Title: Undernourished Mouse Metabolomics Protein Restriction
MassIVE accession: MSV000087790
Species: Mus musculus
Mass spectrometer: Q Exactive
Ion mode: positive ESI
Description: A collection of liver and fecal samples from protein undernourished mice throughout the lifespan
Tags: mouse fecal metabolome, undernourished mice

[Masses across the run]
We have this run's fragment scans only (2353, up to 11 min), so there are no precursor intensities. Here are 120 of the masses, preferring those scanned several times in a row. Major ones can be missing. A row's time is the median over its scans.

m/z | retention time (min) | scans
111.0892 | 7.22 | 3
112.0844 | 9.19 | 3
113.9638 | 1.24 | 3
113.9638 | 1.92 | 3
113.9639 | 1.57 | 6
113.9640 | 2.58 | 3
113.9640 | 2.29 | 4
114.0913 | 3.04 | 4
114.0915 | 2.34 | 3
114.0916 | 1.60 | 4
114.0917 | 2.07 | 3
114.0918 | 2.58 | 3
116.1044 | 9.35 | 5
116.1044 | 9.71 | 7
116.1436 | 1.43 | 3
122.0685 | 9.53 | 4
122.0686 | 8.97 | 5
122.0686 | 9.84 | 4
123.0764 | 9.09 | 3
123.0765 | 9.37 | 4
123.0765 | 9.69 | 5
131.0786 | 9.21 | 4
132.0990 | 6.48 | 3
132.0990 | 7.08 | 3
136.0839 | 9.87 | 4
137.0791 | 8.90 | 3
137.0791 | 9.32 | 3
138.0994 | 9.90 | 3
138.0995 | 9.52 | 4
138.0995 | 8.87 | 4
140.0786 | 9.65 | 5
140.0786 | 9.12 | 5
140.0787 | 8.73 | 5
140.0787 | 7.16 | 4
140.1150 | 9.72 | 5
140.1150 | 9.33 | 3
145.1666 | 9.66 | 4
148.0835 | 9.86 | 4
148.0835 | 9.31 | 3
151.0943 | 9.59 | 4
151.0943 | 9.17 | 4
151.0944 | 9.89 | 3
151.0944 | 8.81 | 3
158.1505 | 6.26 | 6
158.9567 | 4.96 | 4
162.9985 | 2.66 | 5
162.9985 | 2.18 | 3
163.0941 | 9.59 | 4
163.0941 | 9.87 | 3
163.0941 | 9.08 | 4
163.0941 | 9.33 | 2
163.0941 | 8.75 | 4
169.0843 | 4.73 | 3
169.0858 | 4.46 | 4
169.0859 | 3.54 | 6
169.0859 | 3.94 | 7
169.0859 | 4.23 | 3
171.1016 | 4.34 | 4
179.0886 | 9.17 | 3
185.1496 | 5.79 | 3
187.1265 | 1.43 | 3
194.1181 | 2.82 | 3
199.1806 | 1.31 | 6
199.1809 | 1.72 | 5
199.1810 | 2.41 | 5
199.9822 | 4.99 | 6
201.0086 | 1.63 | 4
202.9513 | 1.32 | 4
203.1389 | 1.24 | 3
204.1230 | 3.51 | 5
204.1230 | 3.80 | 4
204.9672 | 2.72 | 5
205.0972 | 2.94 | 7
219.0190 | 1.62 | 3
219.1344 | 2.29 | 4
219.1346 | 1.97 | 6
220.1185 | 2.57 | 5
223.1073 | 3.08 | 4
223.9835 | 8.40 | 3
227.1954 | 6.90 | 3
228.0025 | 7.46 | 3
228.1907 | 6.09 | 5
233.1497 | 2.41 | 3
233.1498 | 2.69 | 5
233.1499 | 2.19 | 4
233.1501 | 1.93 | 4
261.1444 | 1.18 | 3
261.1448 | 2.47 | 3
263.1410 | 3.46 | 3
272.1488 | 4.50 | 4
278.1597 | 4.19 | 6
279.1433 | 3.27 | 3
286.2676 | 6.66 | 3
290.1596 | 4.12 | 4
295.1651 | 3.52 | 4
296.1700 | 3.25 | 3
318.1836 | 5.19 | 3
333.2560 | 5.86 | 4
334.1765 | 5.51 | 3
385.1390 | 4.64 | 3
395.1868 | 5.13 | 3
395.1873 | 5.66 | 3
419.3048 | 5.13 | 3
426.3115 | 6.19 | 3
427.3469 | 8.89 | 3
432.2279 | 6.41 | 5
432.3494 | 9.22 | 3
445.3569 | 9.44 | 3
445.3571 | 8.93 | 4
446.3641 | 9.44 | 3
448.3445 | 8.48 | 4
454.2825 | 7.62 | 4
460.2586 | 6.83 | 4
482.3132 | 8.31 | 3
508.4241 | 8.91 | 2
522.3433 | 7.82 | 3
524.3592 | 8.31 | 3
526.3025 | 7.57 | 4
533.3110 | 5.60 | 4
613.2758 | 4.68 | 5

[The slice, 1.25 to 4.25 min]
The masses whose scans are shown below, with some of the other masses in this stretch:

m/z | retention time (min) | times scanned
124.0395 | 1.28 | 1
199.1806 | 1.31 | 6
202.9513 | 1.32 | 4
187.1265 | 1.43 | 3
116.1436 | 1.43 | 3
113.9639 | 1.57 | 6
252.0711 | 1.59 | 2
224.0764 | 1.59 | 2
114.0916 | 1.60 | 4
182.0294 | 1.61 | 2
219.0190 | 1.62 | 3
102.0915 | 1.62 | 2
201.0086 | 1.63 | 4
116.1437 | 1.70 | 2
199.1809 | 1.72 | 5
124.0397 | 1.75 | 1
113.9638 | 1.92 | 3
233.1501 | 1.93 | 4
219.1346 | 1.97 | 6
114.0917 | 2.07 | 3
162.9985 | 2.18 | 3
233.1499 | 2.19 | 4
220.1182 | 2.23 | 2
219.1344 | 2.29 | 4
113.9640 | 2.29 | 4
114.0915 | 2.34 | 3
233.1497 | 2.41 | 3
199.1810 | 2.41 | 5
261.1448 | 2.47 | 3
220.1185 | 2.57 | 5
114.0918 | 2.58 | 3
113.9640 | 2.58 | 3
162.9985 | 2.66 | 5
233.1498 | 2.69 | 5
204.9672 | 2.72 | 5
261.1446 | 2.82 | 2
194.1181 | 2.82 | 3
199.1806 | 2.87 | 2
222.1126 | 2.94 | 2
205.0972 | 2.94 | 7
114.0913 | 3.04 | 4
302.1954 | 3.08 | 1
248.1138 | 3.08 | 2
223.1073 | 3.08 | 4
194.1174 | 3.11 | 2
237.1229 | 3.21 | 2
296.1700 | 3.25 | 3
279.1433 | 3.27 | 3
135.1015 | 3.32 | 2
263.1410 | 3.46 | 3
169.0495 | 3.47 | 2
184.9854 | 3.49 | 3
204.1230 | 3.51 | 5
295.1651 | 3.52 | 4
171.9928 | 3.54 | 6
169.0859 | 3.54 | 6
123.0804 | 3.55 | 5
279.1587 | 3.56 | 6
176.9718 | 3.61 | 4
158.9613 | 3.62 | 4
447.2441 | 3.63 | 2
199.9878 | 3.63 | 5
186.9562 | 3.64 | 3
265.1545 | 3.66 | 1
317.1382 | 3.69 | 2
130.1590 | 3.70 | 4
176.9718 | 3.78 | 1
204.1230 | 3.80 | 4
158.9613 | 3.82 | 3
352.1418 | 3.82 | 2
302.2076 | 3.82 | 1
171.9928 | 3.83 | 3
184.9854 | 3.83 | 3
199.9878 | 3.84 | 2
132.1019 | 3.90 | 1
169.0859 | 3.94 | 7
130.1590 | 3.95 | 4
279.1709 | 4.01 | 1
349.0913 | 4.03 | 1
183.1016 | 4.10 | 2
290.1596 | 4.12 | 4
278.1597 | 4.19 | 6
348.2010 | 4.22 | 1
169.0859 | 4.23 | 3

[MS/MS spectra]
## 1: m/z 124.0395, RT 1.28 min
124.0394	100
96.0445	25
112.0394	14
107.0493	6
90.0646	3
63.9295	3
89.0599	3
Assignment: Ion C6H6NO2+, likely [M+H]+ of C6H5NO2; structure open.
Fragment ions: m/z 124.0394 C6H6NO2+ (precursor); m/z 96.0445 C5H6NO+ (CO lost)
Chance of each structure for C6H5NO2 [M+H]+: Picolinic acid, O=C(O)c1ccccn1 (0.46); other (0.54)

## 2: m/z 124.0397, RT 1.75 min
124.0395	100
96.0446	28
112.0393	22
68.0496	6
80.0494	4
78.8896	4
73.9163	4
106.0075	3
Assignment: Composition C6H6NO2+; not identified further.
Fragment ions: m/z 124.0395 C6H6NO2+ (precursor); m/z 96.0446 C5H6NO+ (CO lost); m/z 80.0494 C5H6N+ (CO2 lost); m/z 68.0496 C4H6N+ (C2O2 lost)
Chance of each structure for C6H5NO2 [M+H]+: 5-hydroxypyridine-2-carbaldehyde, O=Cc1ccc(O)cn1 (0.10); 3-hydroxypyridine-2-carbaldehyde, O=Cc1ncccc1O (0.04); 4-oxo-1H-pyridine-2-carbaldehyde, O=Cc1cc(=O)cc[nH]1 (0.04); [1,3]dioxolo[4,5-b]pyridine, c1cnc2c(c1)OCO2 (0.04); other (0.78)

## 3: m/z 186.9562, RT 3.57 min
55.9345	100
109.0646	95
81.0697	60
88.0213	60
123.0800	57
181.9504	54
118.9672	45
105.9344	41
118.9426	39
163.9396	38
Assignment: Likely inorganic or metal-containing ion.

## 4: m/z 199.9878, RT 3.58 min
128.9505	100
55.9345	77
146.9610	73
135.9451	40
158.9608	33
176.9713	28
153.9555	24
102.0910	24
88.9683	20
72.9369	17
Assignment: Likely inorganic or metal-containing ion.

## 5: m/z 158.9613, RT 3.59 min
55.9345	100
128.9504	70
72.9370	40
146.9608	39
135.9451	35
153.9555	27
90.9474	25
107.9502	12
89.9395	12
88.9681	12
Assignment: Likely salt cluster ion.

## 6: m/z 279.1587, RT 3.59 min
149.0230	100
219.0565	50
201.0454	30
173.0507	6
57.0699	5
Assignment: Tentatively Dibutyl phthalate, CCCCOC(=O)c1ccccc1C(=O)OCCCC or a related isomer (C16H22O4, [M+H]+). A better scan would help confirm this.
Fragment ions: m/z 149.0230 C8H5O3+ (C8H18O lost); m/z 57.0699 C4H9+
Chance of each structure for C16H22O4 [M+H]+: Dibutyl phthalate, CCCCOC(=O)c1ccccc1C(=O)OCCCC (0.25); Butyl isobutyl phthalate, CCCCOC(=O)c1ccccc1C(=O)OCC(C)C (0.12); Diisobutyl phthalate, CC(C)COC(=O)c1ccccc1C(=O)OCC(C)C (0.05); other (0.58)

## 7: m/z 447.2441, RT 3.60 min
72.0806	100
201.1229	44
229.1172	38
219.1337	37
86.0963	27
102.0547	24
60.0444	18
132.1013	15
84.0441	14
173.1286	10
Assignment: Ion C19H35N4O8+, likely [M+H]+ of C19H34N4O8; structure open. A better scan would help confirm this.
Fragment ions: m/z 229.1172 C10H17N2O4+; m/z 219.1337 C9H19N2O4+; m/z 201.1229 C9H17N2O3+; m/z 173.1286 C8H17N2O2+; m/z 132.1013 C6H14NO2+; m/z 102.0547 C4H8NO2+; m/z 86.0963 C5H12N+; m/z 84.0441 C4H6NO+; m/z 72.0806 C4H10N+; m/z 60.0444 C2H6NO+

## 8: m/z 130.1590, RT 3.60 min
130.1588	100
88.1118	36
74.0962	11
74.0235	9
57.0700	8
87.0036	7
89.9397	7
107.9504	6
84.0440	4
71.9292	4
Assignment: Ion formula probably C8H20N+.
Fragment ions: m/z 130.1588 C8H20N+ (precursor); m/z 88.1118 C5H14N+ (C3H6 lost); m/z 74.0962 C4H12N+ (C4H8 lost); m/z 57.0700 C4H9+ (C4H11N lost)

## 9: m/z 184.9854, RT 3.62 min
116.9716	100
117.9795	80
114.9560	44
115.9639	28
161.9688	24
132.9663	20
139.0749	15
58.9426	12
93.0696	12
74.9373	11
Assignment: Likely inorganic or metal-containing ion.

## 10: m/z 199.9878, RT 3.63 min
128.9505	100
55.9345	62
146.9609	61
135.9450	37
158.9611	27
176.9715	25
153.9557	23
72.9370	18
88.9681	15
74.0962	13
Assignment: Likely inorganic or metal-containing ion.

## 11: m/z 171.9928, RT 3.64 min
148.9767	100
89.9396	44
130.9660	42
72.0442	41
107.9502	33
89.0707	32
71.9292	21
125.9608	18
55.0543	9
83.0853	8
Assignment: Likely inorganic or metal-containing ion.

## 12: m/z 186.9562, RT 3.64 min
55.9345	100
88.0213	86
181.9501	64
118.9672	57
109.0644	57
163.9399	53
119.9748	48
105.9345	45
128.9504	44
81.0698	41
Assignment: Likely inorganic or metal-containing ion.

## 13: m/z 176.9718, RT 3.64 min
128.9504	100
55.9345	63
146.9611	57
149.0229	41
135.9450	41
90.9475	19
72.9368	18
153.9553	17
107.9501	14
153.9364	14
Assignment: Likely inorganic or metal-containing ion.

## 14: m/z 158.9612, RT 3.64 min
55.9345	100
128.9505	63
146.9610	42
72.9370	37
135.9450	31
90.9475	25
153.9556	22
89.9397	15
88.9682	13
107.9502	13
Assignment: Likely inorganic or metal-containing ion.

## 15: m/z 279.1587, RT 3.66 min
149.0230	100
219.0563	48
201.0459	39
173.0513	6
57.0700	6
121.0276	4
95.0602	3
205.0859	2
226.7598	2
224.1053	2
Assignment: Tentatively Dibutyl phthalate, CCCCOC(=O)c1ccccc1C(=O)OCCCC or a related isomer (C16H22O4, [M+H]+). A better scan would help confirm this.
Fragment ions: m/z 149.0230 C8H5O3+ (C8H18O lost); m/z 121.0276 C7H5O2+ (C9H18O2 lost); m/z 57.0700 C4H9+
Chance of each structure for C16H22O4 [M+H]+: Dibutyl phthalate, CCCCOC(=O)c1ccccc1C(=O)OCCCC (0.25); Butyl isobutyl phthalate, CCCCOC(=O)c1ccccc1C(=O)OCC(C)C (0.12); Diisobutyl phthalate, CC(C)COC(=O)c1ccccc1C(=O)OCC(C)C (0.05); other (0.58)

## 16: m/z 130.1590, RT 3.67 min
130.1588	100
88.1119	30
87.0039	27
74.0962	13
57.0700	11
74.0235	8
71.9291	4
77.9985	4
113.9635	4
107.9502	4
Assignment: Composition C8H20N+; not identified further.

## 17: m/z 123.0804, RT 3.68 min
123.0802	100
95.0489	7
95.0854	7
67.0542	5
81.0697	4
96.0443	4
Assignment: Ion C8H11O+, likely [M+H]+ of C8H10O; structure open.
Fragment ions: m/z 123.0802 C8H11O+ (precursor); m/z 95.0854 C7H11+ (CO lost); m/z 95.0489 C6H7O+ (C2H4 lost); m/z 81.0697 C6H9+ (C2H2O lost); m/z 67.0542 C5H7+ (C3H4O lost)
Chance of each structure for C8H10O [M+H]+: 5-ethenylcyclopentene-1-carbaldehyde, C=CC1CCC=C1C=O (0.17); 4-methylbicyclo[3.2.0]hept-3-en-2-one, CC1=CC(=O)C2CCC12 (0.07); tricyclo[2.2.1.02,6]heptane-3-carbaldehyde, O=CC1C2CC3C(C2)C13 (0.06); 2-cyclohex-3-en-1-yloxirene, C1=CCC(C2=CO2)CC1 (0.05); octa-2,5,7-trienal, C=CC=CCC=CC=O (0.04); other (0.61)

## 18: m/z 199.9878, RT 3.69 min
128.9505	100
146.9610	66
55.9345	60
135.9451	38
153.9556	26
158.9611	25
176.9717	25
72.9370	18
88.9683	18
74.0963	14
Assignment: Likely inorganic or metal-containing ion.

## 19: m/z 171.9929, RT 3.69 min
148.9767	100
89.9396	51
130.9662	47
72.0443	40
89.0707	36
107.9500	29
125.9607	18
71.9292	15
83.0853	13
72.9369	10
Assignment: Likely inorganic or metal-containing ion.

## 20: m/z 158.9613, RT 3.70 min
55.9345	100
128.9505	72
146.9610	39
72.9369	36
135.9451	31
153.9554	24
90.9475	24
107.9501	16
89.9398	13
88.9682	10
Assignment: Likely salt cluster ion.

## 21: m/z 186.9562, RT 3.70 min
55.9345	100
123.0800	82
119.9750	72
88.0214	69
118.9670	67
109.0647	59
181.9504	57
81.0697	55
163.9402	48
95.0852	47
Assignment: Likely inorganic or metal-containing ion.

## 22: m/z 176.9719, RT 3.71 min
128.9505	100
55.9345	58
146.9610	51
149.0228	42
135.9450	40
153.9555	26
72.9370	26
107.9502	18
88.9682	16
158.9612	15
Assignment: Likely inorganic or metal-containing ion.

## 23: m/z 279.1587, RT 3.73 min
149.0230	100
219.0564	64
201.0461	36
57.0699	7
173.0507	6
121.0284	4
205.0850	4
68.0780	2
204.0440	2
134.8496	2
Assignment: Tentatively Dibutyl phthalate, CCCCOC(=O)c1ccccc1C(=O)OCCCC or a related isomer (C16H22O4, [M+H]+).

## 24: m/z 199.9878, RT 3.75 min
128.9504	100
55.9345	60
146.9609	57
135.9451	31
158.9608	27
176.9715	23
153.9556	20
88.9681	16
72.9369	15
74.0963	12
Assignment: Likely inorganic or metal-containing ion.

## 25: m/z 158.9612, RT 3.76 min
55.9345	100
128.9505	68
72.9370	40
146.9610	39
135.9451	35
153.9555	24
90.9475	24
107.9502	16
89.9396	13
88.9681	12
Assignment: Likely inorganic or metal-containing ion.

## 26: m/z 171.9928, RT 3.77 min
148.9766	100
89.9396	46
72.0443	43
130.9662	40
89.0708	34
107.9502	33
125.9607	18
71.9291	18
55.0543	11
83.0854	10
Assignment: Likely inorganic or metal-containing ion.

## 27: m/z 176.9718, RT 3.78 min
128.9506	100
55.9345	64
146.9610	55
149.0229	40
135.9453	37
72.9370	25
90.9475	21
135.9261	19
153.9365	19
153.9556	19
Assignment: Likely inorganic or metal-containing ion.

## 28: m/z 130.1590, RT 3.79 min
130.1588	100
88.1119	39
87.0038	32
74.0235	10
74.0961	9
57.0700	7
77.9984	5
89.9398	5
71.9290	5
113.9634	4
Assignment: Composition C8H20N+; not identified further.

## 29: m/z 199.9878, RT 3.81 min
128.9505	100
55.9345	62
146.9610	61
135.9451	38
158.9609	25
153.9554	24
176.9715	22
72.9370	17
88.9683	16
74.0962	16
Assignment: Likely inorganic or metal-containing ion.

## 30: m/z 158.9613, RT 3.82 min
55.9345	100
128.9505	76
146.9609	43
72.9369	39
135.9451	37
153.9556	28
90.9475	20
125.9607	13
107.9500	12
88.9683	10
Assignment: Likely salt cluster ion.

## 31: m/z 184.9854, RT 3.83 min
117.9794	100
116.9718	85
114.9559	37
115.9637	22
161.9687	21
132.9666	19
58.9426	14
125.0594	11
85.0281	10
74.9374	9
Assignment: Likely inorganic or metal-containing ion.

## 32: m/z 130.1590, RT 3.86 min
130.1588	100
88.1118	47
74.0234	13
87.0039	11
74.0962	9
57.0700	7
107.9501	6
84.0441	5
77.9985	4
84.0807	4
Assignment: Ion formula probably C8H20N+.
Fragment ions: m/z 130.1588 C8H20N+ (precursor); m/z 88.1118 C5H14N+ (C3H6 lost); m/z 74.0962 C4H12N+ (C4H8 lost); m/z 57.0700 C4H9+ (C4H11N lost)

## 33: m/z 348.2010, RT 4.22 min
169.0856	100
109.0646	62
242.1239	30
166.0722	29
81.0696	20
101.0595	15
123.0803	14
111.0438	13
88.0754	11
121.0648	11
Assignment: Composition C16H30NO7+; not identified further.
Fragment ions: m/z 242.1239 C8H20NO7+ (C8H10 lost); m/z 169.0856 C9H13O3+ (C7H17NO4 lost); m/z 166.0722 C5H12NO5+ (C11H18O2 lost); m/z 123.0803 C8H11O+; m/z 121.0648 C8H9O+; m/z 111.0438 C6H7O2+; m/z 109.0646 C7H9O+; m/z 101.0595 C5H9O2+; m/z 81.0696 C6H9+

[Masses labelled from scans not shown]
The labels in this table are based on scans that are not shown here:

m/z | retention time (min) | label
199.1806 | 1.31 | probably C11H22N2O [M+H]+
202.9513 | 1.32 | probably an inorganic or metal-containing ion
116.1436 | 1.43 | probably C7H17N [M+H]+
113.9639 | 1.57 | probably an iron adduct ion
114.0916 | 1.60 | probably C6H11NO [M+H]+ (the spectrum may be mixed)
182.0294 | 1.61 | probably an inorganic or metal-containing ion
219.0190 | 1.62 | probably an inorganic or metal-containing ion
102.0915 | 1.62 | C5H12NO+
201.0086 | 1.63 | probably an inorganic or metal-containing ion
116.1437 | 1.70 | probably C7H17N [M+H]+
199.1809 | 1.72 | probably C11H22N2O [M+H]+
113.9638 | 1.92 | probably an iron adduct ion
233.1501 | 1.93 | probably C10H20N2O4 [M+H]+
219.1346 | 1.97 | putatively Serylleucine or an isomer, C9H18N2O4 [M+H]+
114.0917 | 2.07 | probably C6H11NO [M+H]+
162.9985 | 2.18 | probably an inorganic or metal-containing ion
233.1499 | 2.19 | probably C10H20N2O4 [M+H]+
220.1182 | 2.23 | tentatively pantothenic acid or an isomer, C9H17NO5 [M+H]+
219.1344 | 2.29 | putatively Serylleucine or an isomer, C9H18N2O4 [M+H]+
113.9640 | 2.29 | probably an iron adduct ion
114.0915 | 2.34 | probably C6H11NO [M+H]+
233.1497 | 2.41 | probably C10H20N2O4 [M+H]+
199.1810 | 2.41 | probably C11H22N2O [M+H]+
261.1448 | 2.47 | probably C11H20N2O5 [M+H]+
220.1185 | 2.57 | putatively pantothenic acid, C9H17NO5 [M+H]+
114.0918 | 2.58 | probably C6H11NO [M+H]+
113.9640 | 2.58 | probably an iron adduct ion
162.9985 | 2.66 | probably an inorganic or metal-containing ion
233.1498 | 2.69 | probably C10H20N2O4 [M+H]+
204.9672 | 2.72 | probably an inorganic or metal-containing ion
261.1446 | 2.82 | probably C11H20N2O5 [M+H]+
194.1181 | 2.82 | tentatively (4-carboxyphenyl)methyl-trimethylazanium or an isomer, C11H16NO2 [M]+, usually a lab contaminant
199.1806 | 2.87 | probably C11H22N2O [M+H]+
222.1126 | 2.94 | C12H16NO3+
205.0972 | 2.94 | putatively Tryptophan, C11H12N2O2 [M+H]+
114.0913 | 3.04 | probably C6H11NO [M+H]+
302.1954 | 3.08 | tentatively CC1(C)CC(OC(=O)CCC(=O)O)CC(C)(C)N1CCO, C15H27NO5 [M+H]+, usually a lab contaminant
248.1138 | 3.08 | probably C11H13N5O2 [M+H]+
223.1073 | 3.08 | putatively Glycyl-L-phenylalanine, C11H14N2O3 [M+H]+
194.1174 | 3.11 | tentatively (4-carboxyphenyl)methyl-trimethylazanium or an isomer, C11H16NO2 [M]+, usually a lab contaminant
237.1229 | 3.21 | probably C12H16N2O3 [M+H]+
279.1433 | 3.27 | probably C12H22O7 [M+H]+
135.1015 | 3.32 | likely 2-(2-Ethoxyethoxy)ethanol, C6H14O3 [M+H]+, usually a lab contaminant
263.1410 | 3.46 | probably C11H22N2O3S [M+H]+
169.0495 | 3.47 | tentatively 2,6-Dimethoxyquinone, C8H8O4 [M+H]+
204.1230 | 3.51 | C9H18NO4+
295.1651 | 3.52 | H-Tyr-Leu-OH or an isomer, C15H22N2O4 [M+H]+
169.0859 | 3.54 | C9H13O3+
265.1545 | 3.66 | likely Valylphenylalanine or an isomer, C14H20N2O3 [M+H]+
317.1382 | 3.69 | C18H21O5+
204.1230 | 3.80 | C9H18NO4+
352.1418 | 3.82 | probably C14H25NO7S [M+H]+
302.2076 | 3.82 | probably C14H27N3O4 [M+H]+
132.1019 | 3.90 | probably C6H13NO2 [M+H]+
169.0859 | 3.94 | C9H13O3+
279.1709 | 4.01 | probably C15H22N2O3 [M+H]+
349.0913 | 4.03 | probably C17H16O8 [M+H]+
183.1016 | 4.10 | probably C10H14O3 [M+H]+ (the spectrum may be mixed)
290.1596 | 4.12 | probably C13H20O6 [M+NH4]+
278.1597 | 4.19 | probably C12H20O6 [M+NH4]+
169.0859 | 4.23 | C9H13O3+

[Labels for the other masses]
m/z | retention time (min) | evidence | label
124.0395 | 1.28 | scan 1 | probably C6H5NO2 [M+H]+
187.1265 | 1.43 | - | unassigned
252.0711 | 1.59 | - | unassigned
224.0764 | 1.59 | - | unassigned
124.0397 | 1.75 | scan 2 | C6H6NO2+
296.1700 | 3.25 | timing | probably [M+NH4]+ of the molecule that gives 279.1433 (C12H22O7)
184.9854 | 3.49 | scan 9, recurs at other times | probably an inorganic or metal-containing ion (perhaps background, or a peak's tail)
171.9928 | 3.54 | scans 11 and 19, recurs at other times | probably an inorganic or metal-containing ion (perhaps background, or a peak's tail)
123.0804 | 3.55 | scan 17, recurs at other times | probably C8H10O [M+H]+ (perhaps background, or a peak's tail)
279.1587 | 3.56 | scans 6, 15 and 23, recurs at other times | tentatively Dibutyl phthalate or an isomer, C16H22O4 [M+H]+, usually a lab contaminant (perhaps background, or a peak's tail)
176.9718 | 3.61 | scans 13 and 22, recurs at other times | probably an inorganic or metal-containing ion (perhaps background, or a peak's tail)
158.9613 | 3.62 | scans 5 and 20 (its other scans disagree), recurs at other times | probably a salt cluster ion (perhaps background, or a peak's tail)
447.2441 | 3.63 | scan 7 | probably C19H34N4O8 [M+H]+
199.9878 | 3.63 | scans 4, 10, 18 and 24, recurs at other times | probably an inorganic or metal-containing ion (perhaps background, or a peak's tail)
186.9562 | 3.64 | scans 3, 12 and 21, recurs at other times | probably an inorganic or metal-containing ion (perhaps background, or a peak's tail)
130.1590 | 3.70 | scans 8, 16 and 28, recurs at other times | tentatively C8H20N+ (perhaps background, or a peak's tail)
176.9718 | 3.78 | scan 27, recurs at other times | probably an inorganic or metal-containing ion (perhaps background, or a peak's tail)
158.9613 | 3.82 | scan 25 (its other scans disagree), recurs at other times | probably an inorganic or metal-containing ion (perhaps background, or a peak's tail)
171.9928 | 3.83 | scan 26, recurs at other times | probably an inorganic or metal-containing ion (perhaps background, or a peak's tail)
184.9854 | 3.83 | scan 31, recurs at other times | probably an inorganic or metal-containing ion (perhaps background, or a peak's tail)
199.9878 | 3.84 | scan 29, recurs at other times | probably an inorganic or metal-containing ion (perhaps background, or a peak's tail)
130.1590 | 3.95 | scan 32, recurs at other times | tentatively C8H20N+ (perhaps background, or a peak's tail)
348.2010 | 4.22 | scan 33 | C16H30NO7+

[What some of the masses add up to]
- At 3.27 min, 2 masses probably come from one molecule, C12H22O7: 279.1433 [M+H]+ and 296.1700 [M+NH4]+.